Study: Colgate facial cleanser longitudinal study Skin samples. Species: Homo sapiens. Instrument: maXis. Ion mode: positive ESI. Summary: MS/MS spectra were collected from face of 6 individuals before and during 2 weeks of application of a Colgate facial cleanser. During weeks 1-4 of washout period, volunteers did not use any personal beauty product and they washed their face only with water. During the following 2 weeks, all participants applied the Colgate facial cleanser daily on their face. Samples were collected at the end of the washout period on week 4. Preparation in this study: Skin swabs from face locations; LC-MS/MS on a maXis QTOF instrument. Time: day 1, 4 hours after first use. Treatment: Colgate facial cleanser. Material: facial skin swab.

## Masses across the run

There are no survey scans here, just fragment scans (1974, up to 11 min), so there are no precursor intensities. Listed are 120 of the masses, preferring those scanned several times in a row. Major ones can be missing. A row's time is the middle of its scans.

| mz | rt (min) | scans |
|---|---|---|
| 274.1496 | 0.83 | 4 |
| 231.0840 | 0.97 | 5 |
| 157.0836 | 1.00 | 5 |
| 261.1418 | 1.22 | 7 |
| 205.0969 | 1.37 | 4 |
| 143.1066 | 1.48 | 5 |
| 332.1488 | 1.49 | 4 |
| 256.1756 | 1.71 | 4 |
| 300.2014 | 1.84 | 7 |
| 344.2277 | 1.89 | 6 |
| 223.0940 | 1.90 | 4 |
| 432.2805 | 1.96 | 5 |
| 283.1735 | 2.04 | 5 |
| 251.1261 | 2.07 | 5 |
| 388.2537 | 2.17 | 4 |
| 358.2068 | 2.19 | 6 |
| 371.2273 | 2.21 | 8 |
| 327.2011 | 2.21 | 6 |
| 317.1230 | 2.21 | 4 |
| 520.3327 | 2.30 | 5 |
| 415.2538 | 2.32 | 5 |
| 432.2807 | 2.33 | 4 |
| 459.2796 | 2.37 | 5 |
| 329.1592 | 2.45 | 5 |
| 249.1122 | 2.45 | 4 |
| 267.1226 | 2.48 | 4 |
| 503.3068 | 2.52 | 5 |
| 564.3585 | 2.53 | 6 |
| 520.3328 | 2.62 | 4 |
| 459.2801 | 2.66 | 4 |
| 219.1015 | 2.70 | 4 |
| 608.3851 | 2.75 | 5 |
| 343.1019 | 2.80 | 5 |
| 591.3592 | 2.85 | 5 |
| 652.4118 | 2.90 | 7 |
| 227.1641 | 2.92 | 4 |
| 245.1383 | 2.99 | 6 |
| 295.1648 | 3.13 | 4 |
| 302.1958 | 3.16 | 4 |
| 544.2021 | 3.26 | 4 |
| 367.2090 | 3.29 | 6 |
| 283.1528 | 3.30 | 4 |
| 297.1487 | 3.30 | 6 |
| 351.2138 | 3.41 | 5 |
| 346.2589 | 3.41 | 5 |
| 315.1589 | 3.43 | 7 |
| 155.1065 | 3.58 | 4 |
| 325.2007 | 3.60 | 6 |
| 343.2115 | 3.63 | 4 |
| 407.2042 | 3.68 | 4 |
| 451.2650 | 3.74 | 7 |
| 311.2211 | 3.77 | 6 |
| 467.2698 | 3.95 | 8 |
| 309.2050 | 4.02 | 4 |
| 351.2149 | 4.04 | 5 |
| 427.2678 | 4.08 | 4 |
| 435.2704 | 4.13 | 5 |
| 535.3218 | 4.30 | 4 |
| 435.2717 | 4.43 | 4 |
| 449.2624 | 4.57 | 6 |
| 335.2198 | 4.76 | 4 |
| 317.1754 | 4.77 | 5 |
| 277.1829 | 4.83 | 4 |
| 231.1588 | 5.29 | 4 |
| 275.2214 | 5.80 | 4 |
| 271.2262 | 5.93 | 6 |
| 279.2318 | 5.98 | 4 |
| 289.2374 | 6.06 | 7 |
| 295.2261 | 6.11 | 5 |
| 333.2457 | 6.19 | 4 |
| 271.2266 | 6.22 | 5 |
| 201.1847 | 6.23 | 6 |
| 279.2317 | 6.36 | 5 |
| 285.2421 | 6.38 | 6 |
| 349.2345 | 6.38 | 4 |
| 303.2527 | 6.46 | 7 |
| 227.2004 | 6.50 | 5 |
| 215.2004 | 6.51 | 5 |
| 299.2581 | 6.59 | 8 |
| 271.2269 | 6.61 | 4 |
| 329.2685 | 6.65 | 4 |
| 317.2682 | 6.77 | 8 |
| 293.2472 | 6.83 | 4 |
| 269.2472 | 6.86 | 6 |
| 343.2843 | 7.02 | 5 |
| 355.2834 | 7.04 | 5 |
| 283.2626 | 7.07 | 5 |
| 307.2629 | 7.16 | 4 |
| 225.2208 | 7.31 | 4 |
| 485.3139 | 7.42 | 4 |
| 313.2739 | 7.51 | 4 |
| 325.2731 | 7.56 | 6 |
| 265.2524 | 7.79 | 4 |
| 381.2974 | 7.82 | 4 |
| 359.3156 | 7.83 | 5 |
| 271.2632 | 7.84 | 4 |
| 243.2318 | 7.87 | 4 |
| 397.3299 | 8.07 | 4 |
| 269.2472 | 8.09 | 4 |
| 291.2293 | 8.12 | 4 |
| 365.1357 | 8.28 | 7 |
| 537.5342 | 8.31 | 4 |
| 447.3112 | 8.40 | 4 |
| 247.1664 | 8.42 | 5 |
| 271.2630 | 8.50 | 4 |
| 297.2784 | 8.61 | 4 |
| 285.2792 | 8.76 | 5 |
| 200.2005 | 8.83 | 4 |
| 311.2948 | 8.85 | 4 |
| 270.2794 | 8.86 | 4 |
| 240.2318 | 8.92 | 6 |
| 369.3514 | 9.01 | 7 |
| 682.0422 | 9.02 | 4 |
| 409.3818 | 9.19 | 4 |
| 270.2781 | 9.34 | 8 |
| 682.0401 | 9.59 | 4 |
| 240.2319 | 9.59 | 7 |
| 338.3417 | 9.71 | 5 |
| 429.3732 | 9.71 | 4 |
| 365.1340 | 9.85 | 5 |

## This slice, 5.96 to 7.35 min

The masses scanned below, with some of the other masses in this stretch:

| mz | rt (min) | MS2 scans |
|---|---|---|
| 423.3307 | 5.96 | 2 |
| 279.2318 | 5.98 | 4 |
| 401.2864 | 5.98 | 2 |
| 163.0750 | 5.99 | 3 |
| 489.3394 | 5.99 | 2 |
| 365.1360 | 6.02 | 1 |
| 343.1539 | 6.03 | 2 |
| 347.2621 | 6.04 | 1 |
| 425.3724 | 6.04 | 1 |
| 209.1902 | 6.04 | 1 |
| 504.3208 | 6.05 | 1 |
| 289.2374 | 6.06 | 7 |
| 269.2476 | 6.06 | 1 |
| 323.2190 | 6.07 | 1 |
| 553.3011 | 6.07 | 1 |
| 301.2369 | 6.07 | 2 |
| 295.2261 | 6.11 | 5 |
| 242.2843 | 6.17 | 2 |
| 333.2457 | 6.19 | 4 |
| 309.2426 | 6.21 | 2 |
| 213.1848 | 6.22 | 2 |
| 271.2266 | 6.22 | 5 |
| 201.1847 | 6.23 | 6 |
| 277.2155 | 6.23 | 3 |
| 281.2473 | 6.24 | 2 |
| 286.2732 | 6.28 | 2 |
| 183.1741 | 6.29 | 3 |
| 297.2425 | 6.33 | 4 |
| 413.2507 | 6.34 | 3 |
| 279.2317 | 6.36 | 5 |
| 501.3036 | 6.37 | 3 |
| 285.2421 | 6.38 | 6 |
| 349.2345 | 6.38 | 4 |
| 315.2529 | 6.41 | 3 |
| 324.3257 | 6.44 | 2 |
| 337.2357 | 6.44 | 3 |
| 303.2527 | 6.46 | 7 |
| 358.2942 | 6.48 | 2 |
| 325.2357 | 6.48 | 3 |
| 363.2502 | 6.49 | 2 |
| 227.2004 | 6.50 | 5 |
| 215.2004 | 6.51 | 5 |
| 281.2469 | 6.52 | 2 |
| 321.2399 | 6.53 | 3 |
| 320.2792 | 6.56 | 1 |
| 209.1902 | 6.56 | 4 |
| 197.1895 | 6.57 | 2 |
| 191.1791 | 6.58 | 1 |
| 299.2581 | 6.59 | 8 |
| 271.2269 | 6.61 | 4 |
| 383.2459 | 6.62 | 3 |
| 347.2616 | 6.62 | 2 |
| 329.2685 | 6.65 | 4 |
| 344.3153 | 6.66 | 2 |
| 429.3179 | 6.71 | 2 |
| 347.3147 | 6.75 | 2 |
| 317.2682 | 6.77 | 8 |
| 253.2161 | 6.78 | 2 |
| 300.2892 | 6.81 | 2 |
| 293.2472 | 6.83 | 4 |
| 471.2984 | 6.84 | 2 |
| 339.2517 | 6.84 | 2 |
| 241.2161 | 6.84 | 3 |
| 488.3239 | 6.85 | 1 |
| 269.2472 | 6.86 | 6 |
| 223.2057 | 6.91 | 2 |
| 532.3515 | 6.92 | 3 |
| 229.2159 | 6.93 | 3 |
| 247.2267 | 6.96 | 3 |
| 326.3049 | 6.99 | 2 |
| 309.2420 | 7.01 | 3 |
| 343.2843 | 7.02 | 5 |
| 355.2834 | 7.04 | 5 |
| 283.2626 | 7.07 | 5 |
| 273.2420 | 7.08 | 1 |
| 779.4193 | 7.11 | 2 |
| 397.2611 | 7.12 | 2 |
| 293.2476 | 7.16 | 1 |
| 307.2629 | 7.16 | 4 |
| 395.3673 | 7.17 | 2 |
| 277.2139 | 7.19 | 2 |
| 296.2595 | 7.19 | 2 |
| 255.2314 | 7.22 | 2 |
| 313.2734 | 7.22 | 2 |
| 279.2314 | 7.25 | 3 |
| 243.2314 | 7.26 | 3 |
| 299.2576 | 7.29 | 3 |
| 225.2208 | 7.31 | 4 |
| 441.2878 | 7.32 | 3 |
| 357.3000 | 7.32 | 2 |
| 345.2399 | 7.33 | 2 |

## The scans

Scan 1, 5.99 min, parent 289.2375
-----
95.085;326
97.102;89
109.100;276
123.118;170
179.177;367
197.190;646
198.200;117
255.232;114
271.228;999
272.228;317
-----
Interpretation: A weak lead: MG 13:0, C16H32O4, [M+H]+.
Peak assignments: 271.228 C16H31O3+; 197.190 C13H25O+; 123.118 C9H15+; 109.100 C8H13+; 97.102 C7H13+; 95.085 C7H11+

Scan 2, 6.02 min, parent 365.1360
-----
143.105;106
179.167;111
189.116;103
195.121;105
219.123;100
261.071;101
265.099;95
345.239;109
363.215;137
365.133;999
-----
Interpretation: Ion formula probably C20H22NaO5+. This ion alone may not settle the call.

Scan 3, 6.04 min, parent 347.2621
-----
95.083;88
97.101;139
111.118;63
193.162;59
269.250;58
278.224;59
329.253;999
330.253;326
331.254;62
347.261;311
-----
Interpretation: Ion formula probably C19H39O3S+.
Peak assignments: 347.261 C19H39O3S+ (precursor); 329.253 C19H37O2S+; 97.101 C7H13+

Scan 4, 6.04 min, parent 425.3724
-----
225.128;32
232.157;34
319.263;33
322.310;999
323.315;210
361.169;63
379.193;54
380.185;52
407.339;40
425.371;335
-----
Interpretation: Likely formula C25H48N2O3 ([M+H]+, ion C25H49N2O3+). Class: Carboxylic acids and derivatives.
Possible structures (probability): CCCCCCCCC=CCCCCCCCC(=O)NCCC[N+](C)(C)CC(=O)[O-] as [M+H]+ (38%); CCCCCCCCC=CCCCCCCCC(=O)NCCC[N+](C)(C)CC(=O)O as [M]+ (11%); 3-[[(Z)-octadec-9-enoyl]amino]propyl 2-methylprop-2-enoate, C=C(C)C(=O)OCCCNC(=O)CCCCCCCC=CCCCCCCCC as [M+NH4]+ (4%); something else (47%)
Peak assignments: 425.371 C25H49N2O3+ (precursor); 322.310 C21H40NO+

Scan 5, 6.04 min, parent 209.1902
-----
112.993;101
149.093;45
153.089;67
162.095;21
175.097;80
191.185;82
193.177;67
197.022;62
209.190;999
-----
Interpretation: The ion is C14H25O+. This scan alone may not settle the call.

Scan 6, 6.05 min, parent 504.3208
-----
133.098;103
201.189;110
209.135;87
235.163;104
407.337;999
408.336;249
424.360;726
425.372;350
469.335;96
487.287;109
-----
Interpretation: Ion formula probably C22H50NO9S+. This scan alone may not settle the call.

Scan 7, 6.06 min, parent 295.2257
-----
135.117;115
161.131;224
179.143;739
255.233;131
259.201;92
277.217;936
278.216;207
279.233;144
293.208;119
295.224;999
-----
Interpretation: Likely formula C18H30O3 ([M+H]+, ion C18H31O3+).
Peak assignments: 295.224 C18H31O3+ (precursor); 277.217 C18H29O2+; 179.143 C12H19O+; 161.131 C12H17+; 135.117 C10H15+

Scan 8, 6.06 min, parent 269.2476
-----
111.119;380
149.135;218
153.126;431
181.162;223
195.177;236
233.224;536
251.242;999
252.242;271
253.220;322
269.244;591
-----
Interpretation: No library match. Formula: undetermined.

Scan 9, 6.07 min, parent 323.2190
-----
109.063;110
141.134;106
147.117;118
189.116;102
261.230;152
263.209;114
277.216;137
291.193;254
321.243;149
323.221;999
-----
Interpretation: Ion formula probably C19H31O4+. This scan alone may not settle the call.

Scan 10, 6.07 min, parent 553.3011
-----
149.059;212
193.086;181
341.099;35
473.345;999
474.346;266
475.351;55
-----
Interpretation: Tentatively CCCCCCCCCCCCOCCOCCOCCOCCOCCOCCOS(=O)(=O)O or a related isomer (C24H50O10S, [M+Na]+).
Peak assignments: 473.345 C24H50NaO7+; 193.086 C11H13O3+; 149.059 C9H9O2+

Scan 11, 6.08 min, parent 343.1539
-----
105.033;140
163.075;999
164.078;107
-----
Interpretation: [M+H]+ of C20H22O5; best candidate, uncertain: Di(propylene glycol) dibenzoate, CC(COCC(C)OC(=O)c1ccccc1)OC(=O)c1ccccc1. Class: Benzene and substituted derivatives.
Possible structures for C20H22O5 [M+H]+ (probability): Di(propylene glycol) dibenzoate, CC(COCC(C)OC(=O)c1ccccc1)OC(=O)c1ccccc1 (61%); 2-(2-benzoyloxypropoxy)propyl benzoate, CC(COC(=O)c1ccccc1)OCC(C)OC(=O)c1ccccc1 (11%); 3-(3-benzoyloxypropoxy)propyl benzoate, O=C(OCCCOCCCOC(=O)c1ccccc1)c1ccccc1 (10%); 2-(1-benzoyloxypropan-2-yloxy)propyl benzoate, CC(COC(=O)c1ccccc1)OC(C)COC(=O)c1ccccc1 (9%); something else (9%)
Peak assignments: 163.075 C10H11O2+; 105.033 C7H5O+

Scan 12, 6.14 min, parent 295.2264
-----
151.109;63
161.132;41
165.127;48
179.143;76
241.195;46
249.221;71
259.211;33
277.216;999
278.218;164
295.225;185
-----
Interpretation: Likely formula C18H30O3 ([M+H]+, ion C18H31O3+).
Peak assignments: 295.225 C18H31O3+ (precursor); 277.216 C18H29O2+; 249.221 C17H29O+; 241.195 C18H25+; 179.143 C12H19O+; 165.127 C11H17O+; 161.132 C12H17+

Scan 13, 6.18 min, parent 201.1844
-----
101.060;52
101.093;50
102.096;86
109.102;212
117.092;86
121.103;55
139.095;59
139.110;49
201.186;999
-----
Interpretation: Likely formula C12H24O2 ([M+H]+, ion C12H25O2+).
Possible structures for C12H24O2 [M+H]+ (probability): Hexyl hexanoate, CCCCCCOC(=O)CCCCC (49%); 2-ethylbutyl hexanoate, CCCCCC(=O)OCC(CC)CC (5%); 4,5,6-trimethyl-2-pentyl-1,3-dioxane, CCCCCC1OC(C)C(C)C(C)O1 (4%); something else (42%)
Peak assignments: 201.186 C12H25O2+ (precursor); 117.092 C6H13O2+; 109.102 C8H13+; 101.060 C5H9O2+

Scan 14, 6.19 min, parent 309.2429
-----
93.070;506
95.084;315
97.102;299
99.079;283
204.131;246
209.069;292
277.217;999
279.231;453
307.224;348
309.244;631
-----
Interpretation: Ion formula probably C19H33O3+.
Peak assignments: 309.244 C19H33O3+ (precursor); 279.231 C18H31O2+; 277.217 C18H29O2+; 99.079 C6H11O+; 97.102 C7H13+; 95.084 C7H11+; 93.070 C7H9+

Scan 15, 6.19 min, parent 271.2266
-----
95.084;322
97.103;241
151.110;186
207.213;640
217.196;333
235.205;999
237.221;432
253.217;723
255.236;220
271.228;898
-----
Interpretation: Likely formula C16H30O3 ([M+H]+, ion C16H31O3+).
Possible structures for C16H30O3 [M+H]+ (probability): 8-Oxohexadecanoic acid, CCCCCCCCC(=O)CCCCCCC(=O)O (20%); 10-keto palmitic acid, CCCCCCC(=O)CCCCCCCCC(=O)O (5%); something else (75%)
Peak assignments: 271.228 C16H31O3+ (precursor); 253.217 C16H29O2+; 235.205 C16H27O+; 217.196 C16H25+; 95.084 C7H11+

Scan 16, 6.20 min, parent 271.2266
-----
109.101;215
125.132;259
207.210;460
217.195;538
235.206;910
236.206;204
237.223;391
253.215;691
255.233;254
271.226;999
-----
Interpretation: The ion is C16H31O3+.
Peak assignments: 271.226 C16H31O3+ (precursor); 253.215 C16H29O2+; 235.206 C16H27O+; 217.195 C16H25+; 207.210 C15H27+; 125.132 C9H17+; 109.101 C8H13+

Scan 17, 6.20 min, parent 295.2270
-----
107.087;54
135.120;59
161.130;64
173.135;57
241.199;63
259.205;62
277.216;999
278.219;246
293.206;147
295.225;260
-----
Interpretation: Likely formula C18H30O3 ([M+H]+, ion C18H31O3+). Class: Fatty Acyls.
Peak assignments: 295.225 C18H31O3+ (precursor); 277.216 C18H29O2+; 259.205 C18H27O+

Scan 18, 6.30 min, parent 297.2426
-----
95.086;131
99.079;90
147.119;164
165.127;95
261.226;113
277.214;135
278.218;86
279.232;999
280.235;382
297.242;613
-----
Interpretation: The ion is C18H33O3+.
Peak assignments: 297.242 C18H33O3+ (precursor); 279.232 C18H31O2+; 165.127 C11H17O+; 99.079 C6H11O+; 95.086 C7H11+

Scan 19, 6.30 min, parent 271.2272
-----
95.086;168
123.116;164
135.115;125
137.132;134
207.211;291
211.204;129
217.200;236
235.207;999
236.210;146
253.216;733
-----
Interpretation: The ion is C16H31O3+.
Peak assignments: 253.216 C16H29O2+; 235.207 C16H27O+; 211.204 C14H27O+; 207.211 C15H27+; 137.132 C10H17+; 135.115 C10H15+; 123.116 C9H15+; 95.086 C7H11+

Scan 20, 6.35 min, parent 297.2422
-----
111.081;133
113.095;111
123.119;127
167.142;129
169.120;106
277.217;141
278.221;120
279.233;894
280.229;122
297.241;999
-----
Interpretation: The ion is C18H33O3+.
Peak assignments: 297.241 C18H33O3+ (precursor); 279.233 C18H31O2+; 167.142 C11H19O+; 113.095 C7H13O+; 111.081 C7H11O+

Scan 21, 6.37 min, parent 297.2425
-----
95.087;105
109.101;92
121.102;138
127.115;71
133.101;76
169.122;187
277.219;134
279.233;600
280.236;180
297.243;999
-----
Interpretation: The ion is C18H33O3+.
Peak assignments: 297.243 C18H33O3+ (precursor); 279.233 C18H31O2+; 169.122 C10H17O2+; 133.101 C10H13+; 121.102 C9H13+; 109.101 C8H13+

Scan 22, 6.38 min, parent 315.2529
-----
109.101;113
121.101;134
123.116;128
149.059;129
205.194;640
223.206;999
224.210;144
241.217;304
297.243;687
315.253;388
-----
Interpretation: Likely formula C18H34O4 ([M+H]+, ion C18H35O4+). Class: Glycerolipids.
Peak assignments: 315.253 C18H35O4+ (precursor); 297.243 C18H33O3+; 241.217 C15H29O2+; 223.206 C15H27O+; 205.194 C15H25+; 123.116 C9H15+; 121.101 C9H13+; 109.101 C8H13+

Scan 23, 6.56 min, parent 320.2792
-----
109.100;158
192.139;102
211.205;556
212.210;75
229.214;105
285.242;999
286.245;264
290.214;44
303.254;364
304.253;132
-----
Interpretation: Likely the lipid MG 14:0 (C17H34O4, [M+NH4]+).
Peak assignments: 303.254 C17H35O4+; 285.242 C17H33O3+; 229.214 C14H29O2+; 211.205 C14H27O+; 109.100 C8H13+

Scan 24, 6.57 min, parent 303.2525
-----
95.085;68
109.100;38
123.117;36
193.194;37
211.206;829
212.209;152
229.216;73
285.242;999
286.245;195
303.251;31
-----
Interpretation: MG 14:0, C17H34O4, [M+H]+ (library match). Compound class: monoacylglycerol.
Peak assignments: 303.251 C17H35O4+ (precursor); 285.242 C17H33O3+; 229.216 C14H29O2+; 211.206 C14H27O+; 193.194 C14H25+; 123.117 C9H15+; 109.100 C8H13+; 95.085 C7H11+

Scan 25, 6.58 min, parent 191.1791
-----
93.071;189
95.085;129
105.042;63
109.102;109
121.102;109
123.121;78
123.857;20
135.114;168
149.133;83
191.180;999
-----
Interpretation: The ion is C14H23+. Possibly formed in the source.
Peak assignments: 191.180 C14H23+ (precursor); 149.133 C11H17+; 121.102 C9H13+; 109.102 C8H13+; 95.085 C7H11+; 93.071 C7H9+

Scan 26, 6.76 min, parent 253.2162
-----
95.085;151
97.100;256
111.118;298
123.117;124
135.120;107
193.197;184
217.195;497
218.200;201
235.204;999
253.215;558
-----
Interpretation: The ion is C16H29O2+.
Peak assignments: 253.215 C16H29O2+ (precursor); 235.204 C16H27O+; 217.195 C16H25+; 123.117 C9H15+; 111.118 C8H15+; 97.100 C7H13+; 95.085 C7H11+

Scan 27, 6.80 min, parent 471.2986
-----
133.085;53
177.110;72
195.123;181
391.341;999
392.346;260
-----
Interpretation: Likely CCCCCCCCCCCCCCOCCOCCOCCOCCOS(=O)(=O)O or a close isomer (C22H46O8S, [M+H]+). Class: Organic sulfuric acids and derivatives.
Peak assignments: 391.341 C22H47O5+; 195.123 C8H19O5+; 133.085 C6H13O3+

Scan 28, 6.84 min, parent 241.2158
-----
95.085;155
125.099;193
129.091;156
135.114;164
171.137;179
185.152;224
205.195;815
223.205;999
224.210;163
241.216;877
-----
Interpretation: Likely formula C15H28O2 ([M+H]+, ion C15H29O2+).
Peak assignments: 241.216 C15H29O2+ (precursor); 223.205 C15H27O+; 205.195 C15H25+; 185.152 C11H21O2+; 171.137 C10H19O2+; 129.091 C7H13O2+; 95.085 C7H11+

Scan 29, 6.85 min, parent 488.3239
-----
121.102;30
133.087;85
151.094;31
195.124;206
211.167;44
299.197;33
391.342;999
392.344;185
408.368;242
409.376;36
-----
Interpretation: Comes out with scan 27, and the two masses fit one molecule, C22H46O8S, as [M+H]+ there and [M+NH4]+ here. So this ion is probably C22H50NO8S+.
Peak assignments: 391.342 C22H47O5+

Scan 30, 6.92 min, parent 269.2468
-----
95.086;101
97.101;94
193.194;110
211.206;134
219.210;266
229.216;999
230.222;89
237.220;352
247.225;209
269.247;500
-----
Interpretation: The ion is C17H33O2+.
Peak assignments: 269.247 C17H33O2+ (precursor); 237.220 C16H29O+; 229.216 C14H29O2+; 219.210 C16H27+; 211.206 C14H27O+; 193.194 C14H25+; 97.101 C7H13+; 95.086 C7H11+

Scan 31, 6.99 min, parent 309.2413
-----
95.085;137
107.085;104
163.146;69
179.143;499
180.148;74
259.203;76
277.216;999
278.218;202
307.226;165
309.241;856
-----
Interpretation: The ion is C19H33O3+. Class: Fatty Acyls.
Peak assignments: 309.241 C19H33O3+ (precursor); 277.216 C18H29O2+; 259.203 C18H27O+; 179.143 C12H19O+; 107.085 C8H11+; 95.085 C7H11+

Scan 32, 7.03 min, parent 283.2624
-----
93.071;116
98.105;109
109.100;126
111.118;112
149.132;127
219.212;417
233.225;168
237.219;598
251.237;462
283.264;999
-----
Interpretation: The ion is C18H35O2+. Class: Fatty Acyls.
Peak assignments: 283.264 C18H35O2+ (precursor); 251.237 C17H31O+; 237.219 C16H29O+; 233.225 C17H29+; 149.132 C11H17+; 109.100 C8H13+

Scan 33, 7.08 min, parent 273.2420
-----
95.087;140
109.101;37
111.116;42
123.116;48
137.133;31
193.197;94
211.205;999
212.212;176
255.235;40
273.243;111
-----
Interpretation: Likely formula C16H32O3 ([M+H]+, ion C16H33O3+). Class: Organooxygen compounds.
Possible structures for C16H32O3 [M+H]+ (probability): 1-(2-hydroxyethoxy)tetradecan-3-one, CCCCCCCCCCCC(=O)CCOCCO (17%); 2-hydroxyethyl tetradecanoate, CCCCCCCCCCCCCC(=O)OCCO (3%); something else (80%)
Peak assignments: 273.243 C16H33O3+ (precursor); 211.205 C14H27O+; 123.116 C9H15+; 111.116 C8H15+

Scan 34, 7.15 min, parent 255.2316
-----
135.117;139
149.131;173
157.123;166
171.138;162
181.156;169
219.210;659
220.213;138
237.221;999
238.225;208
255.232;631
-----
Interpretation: The ion is C16H31O2+.
Peak assignments: 255.232 C16H31O2+ (precursor); 237.221 C16H29O+; 219.210 C16H27+; 171.138 C10H19O2+; 157.123 C9H17O2+; 135.117 C10H15+

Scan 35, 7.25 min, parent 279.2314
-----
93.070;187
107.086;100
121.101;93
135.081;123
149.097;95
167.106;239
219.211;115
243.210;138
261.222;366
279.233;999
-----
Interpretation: The ion is C18H31O2+. Class: Fatty Acyls.
Peak assignments: 279.233 C18H31O2+ (precursor); 261.222 C18H29O+; 243.210 C18H27+; 219.211 C16H27+; 167.106 C10H15O2+; 149.097 C10H13O+; 135.081 C9H11O+; 121.101 C9H13+; 107.086 C8H11+; 93.070 C7H9+

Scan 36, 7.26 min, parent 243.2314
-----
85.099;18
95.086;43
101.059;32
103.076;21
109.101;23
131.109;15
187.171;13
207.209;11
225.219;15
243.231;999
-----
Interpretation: Likely formula C15H30O2 ([M+H]+, ion C15H31O2+). Class: Fatty Acyls.
Possible structures for C15H30O2 [M+H]+ (probability): Pentadecanoic acid, CCCCCCCCCCCCCCC(=O)O (16%); Methyl tetradecanoate, CCCCCCCCCCCCCC(=O)OC (7%); 7,11-dimethyltridecanoic acid, CCC(C)CCCC(C)CCCCCC(=O)O (5%); something else (72%)
Peak assignments: 243.231 C15H31O2+ (precursor); 109.101 C8H13+; 103.076 C5H11O2+; 101.059 C5H9O2+; 95.086 C7H11+

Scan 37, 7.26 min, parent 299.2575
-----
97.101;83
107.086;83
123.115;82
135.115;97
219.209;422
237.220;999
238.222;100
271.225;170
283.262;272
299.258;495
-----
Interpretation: The ion is C18H35O3+.
Peak assignments: 299.258 C18H35O3+ (precursor); 271.225 C16H31O3+; 237.220 C16H29O+; 219.209 C16H27+; 107.086 C8H11+; 97.101 C7H13+

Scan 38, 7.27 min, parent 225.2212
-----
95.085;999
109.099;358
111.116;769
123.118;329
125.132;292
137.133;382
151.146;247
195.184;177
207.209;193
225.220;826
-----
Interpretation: Appears at about the same time as scan 36, and the two masses fit one molecule, C15H30O2, as [M+H]+ there and [M+H-H2O]+ here. So this ion is probably C15H29O+.
Peak assignments: 225.220 C15H29O+ (precursor); 207.209 C15H27+; 137.133 C10H17+; 125.132 C9H17+; 123.118 C9H15+; 111.116 C8H15+; 95.085 C7H11+

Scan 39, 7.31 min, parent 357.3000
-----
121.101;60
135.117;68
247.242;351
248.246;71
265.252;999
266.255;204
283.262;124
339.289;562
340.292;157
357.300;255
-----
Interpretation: Tentative: MG 18:1 (C21H40O4, [M+H]+). Compound class: monoacylglycerol.
Peak assignments: 357.300 C21H41O4+ (precursor); 339.289 C21H39O3+; 283.262 C18H35O2+; 265.252 C18H33O+; 247.242 C18H31+; 135.117 C10H15+; 121.101 C9H13+

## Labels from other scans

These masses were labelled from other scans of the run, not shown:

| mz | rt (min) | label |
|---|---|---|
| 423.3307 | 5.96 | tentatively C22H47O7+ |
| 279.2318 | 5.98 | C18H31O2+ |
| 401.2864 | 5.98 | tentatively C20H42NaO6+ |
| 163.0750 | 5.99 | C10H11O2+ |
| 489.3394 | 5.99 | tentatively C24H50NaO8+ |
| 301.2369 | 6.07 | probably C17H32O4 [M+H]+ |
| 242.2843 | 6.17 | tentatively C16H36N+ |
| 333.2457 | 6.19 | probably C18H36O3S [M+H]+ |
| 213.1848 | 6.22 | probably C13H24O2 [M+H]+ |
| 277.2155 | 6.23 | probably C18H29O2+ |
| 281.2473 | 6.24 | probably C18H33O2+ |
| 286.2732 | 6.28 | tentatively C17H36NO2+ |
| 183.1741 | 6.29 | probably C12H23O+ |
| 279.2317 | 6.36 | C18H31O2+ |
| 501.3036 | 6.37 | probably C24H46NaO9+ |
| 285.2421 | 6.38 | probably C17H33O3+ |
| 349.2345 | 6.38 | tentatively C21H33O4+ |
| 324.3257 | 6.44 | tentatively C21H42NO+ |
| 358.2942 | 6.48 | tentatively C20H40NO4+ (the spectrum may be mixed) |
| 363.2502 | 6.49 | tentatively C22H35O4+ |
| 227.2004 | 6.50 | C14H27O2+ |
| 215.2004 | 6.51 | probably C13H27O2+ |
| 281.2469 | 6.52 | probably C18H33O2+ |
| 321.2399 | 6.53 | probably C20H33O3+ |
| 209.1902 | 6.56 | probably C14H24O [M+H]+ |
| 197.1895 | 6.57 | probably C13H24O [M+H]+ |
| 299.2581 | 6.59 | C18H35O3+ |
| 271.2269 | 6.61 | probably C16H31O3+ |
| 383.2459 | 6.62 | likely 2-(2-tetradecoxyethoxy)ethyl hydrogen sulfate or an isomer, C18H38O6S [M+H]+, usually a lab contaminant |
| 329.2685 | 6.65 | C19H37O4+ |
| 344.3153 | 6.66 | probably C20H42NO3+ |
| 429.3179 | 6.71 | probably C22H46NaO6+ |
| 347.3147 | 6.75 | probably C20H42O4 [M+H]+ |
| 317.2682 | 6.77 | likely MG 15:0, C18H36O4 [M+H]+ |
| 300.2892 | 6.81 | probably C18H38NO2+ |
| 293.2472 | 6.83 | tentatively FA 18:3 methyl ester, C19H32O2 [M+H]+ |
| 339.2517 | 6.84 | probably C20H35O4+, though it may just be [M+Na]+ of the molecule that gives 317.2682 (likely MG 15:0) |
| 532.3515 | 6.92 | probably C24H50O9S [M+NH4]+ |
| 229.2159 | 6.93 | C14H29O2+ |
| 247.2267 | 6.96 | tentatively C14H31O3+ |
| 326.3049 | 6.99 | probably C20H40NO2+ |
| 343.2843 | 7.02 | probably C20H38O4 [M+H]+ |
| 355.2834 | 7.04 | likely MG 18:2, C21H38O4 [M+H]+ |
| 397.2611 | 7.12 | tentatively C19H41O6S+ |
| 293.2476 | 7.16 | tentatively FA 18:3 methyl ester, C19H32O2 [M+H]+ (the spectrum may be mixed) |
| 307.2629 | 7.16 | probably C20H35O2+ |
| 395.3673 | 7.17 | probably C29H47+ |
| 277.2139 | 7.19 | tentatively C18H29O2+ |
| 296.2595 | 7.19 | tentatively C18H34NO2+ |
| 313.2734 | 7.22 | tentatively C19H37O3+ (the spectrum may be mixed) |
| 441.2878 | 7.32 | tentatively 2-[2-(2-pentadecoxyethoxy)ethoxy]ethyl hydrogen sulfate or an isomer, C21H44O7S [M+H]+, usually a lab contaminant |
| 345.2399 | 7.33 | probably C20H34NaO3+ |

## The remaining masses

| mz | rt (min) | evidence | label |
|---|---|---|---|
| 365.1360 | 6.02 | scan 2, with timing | probably [M+Na]+ of the molecule that gives 343.1539 (tentatively Di(propylene glycol) dibenzoate), usually a lab contaminant |
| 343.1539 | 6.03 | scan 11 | tentatively Di(propylene glycol) dibenzoate, C20H22O5 [M+H]+, usually a lab contaminant |
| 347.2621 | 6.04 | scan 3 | tentatively C19H39O3S+ |
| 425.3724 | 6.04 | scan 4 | probably C25H48N2O3 [M+H]+ |
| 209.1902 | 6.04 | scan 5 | probably C14H25O+ |
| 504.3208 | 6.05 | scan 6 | tentatively C22H50NO9S+ |
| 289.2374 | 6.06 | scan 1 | tentatively MG 13:0, C16H32O4 [M+H]+, often an added standard |
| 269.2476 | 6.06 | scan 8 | not assigned |
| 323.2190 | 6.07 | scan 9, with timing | tentatively C19H31O4+, though it may just be [M+Na]+ of the molecule that gives 301.2369 (C17H32O4) |
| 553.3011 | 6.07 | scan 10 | tentatively CCCCCCCCCCCCOCCOCCOCCOCCOCCOCCOS(=O)(=O)O or an isomer, C24H50O10S [M+Na]+, usually a lab contaminant |
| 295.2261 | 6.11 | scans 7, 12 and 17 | probably C18H30O3 [M+H]+ |
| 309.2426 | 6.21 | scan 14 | tentatively C19H33O3+ |
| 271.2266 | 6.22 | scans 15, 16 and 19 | probably C16H30O3 [M+H]+ |
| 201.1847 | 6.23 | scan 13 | probably C12H24O2 [M+H]+ |
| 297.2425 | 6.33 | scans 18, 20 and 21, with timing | probably [M+H-H2O]+ of the molecule that gives 315.2529 (C18H34O4) |
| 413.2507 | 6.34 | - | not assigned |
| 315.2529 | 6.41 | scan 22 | probably C18H34O4 [M+H]+ |
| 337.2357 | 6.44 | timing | probably [M+Na]+ of the molecule that gives 315.2529 (C18H34O4) |
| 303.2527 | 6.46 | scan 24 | putatively MG 14:0, C17H34O4 [M+H]+ |
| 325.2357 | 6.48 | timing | probably [M+Na]+ of the molecule that gives 303.2527 (putatively MG 14:0) |
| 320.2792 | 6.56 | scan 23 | likely MG 14:0, C17H34O4 [M+NH4]+ |
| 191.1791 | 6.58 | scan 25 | C14H23+ |
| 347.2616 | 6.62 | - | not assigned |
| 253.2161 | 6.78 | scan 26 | C16H29O2+ |
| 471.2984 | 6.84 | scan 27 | likely CCCCCCCCCCCCCCOCCOCCOCCOCCOS(=O)(=O)O or an isomer, C22H46O8S [M+H]+, usually a lab contaminant |
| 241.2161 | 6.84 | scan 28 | probably C15H28O2 [M+H]+ |
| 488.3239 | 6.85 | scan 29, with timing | probably [M+NH4]+ of the molecule that gives 471.2984 (likely CCCCCCCCCCCCCCOCCOCCOCCOCCOS(=O)(=O)O or an isomer), usually a lab contaminant |
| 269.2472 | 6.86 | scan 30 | C17H33O2+ |
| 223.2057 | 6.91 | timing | probably [M+H-H2O]+ of the molecule that gives 241.2161 (C15H28O2) |
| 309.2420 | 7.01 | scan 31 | C19H33O3+ |
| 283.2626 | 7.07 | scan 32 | C18H35O2+ |
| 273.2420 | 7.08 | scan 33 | probably C16H32O3 [M+H]+ |
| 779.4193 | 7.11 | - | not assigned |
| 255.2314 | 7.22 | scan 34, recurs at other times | C16H31O2+ (perhaps background, or a peak's tail) |
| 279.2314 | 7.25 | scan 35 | C18H31O2+ |
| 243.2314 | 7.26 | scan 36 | probably C15H30O2 [M+H]+ |
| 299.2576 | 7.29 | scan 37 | C18H35O3+ |
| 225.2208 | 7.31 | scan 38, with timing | probably [M+H-H2O]+ of the molecule that gives 243.2314 (C15H30O2) |
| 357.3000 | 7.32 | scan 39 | tentatively MG 18:1 or an isomer, C21H40O4 [M+H]+ |

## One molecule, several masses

- At 6.03 min, 2 masses probably come from one molecule, tentatively Di(propylene glycol) dibenzoate (C20H22O5), usually a lab contaminant: 343.1539 [M+H]+ and 365.1360 [M+Na]+.
- At 6.41 min, 3 masses probably come from one molecule, C18H34O4: 315.2529 [M+H]+, 337.2357 [M+Na]+ and 297.2425 [M+H-H2O]+.
- At 6.46 min, 2 masses probably come from one molecule, putatively MG 14:0 (C17H34O4): 303.2527 [M+H]+ and 325.2357 [M+Na]+.
- At 6.84 min, 2 masses probably come from one molecule, likely CCCCCCCCCCCCCCOCCOCCOCCOCCOS(=O)(=O)O or an isomer (C22H46O8S), usually a lab contaminant: 471.2984 [M+H]+ and 488.3239 [M+NH4]+.
- At 6.84 min, 2 masses probably come from one molecule, C15H28O2: 241.2161 [M+H]+ and 223.2057 [M+H-H2O]+.
- At 7.26 min, 2 masses probably come from one molecule, C15H30O2: 243.2314 [M+H]+ and 225.2208 [M+H-H2O]+.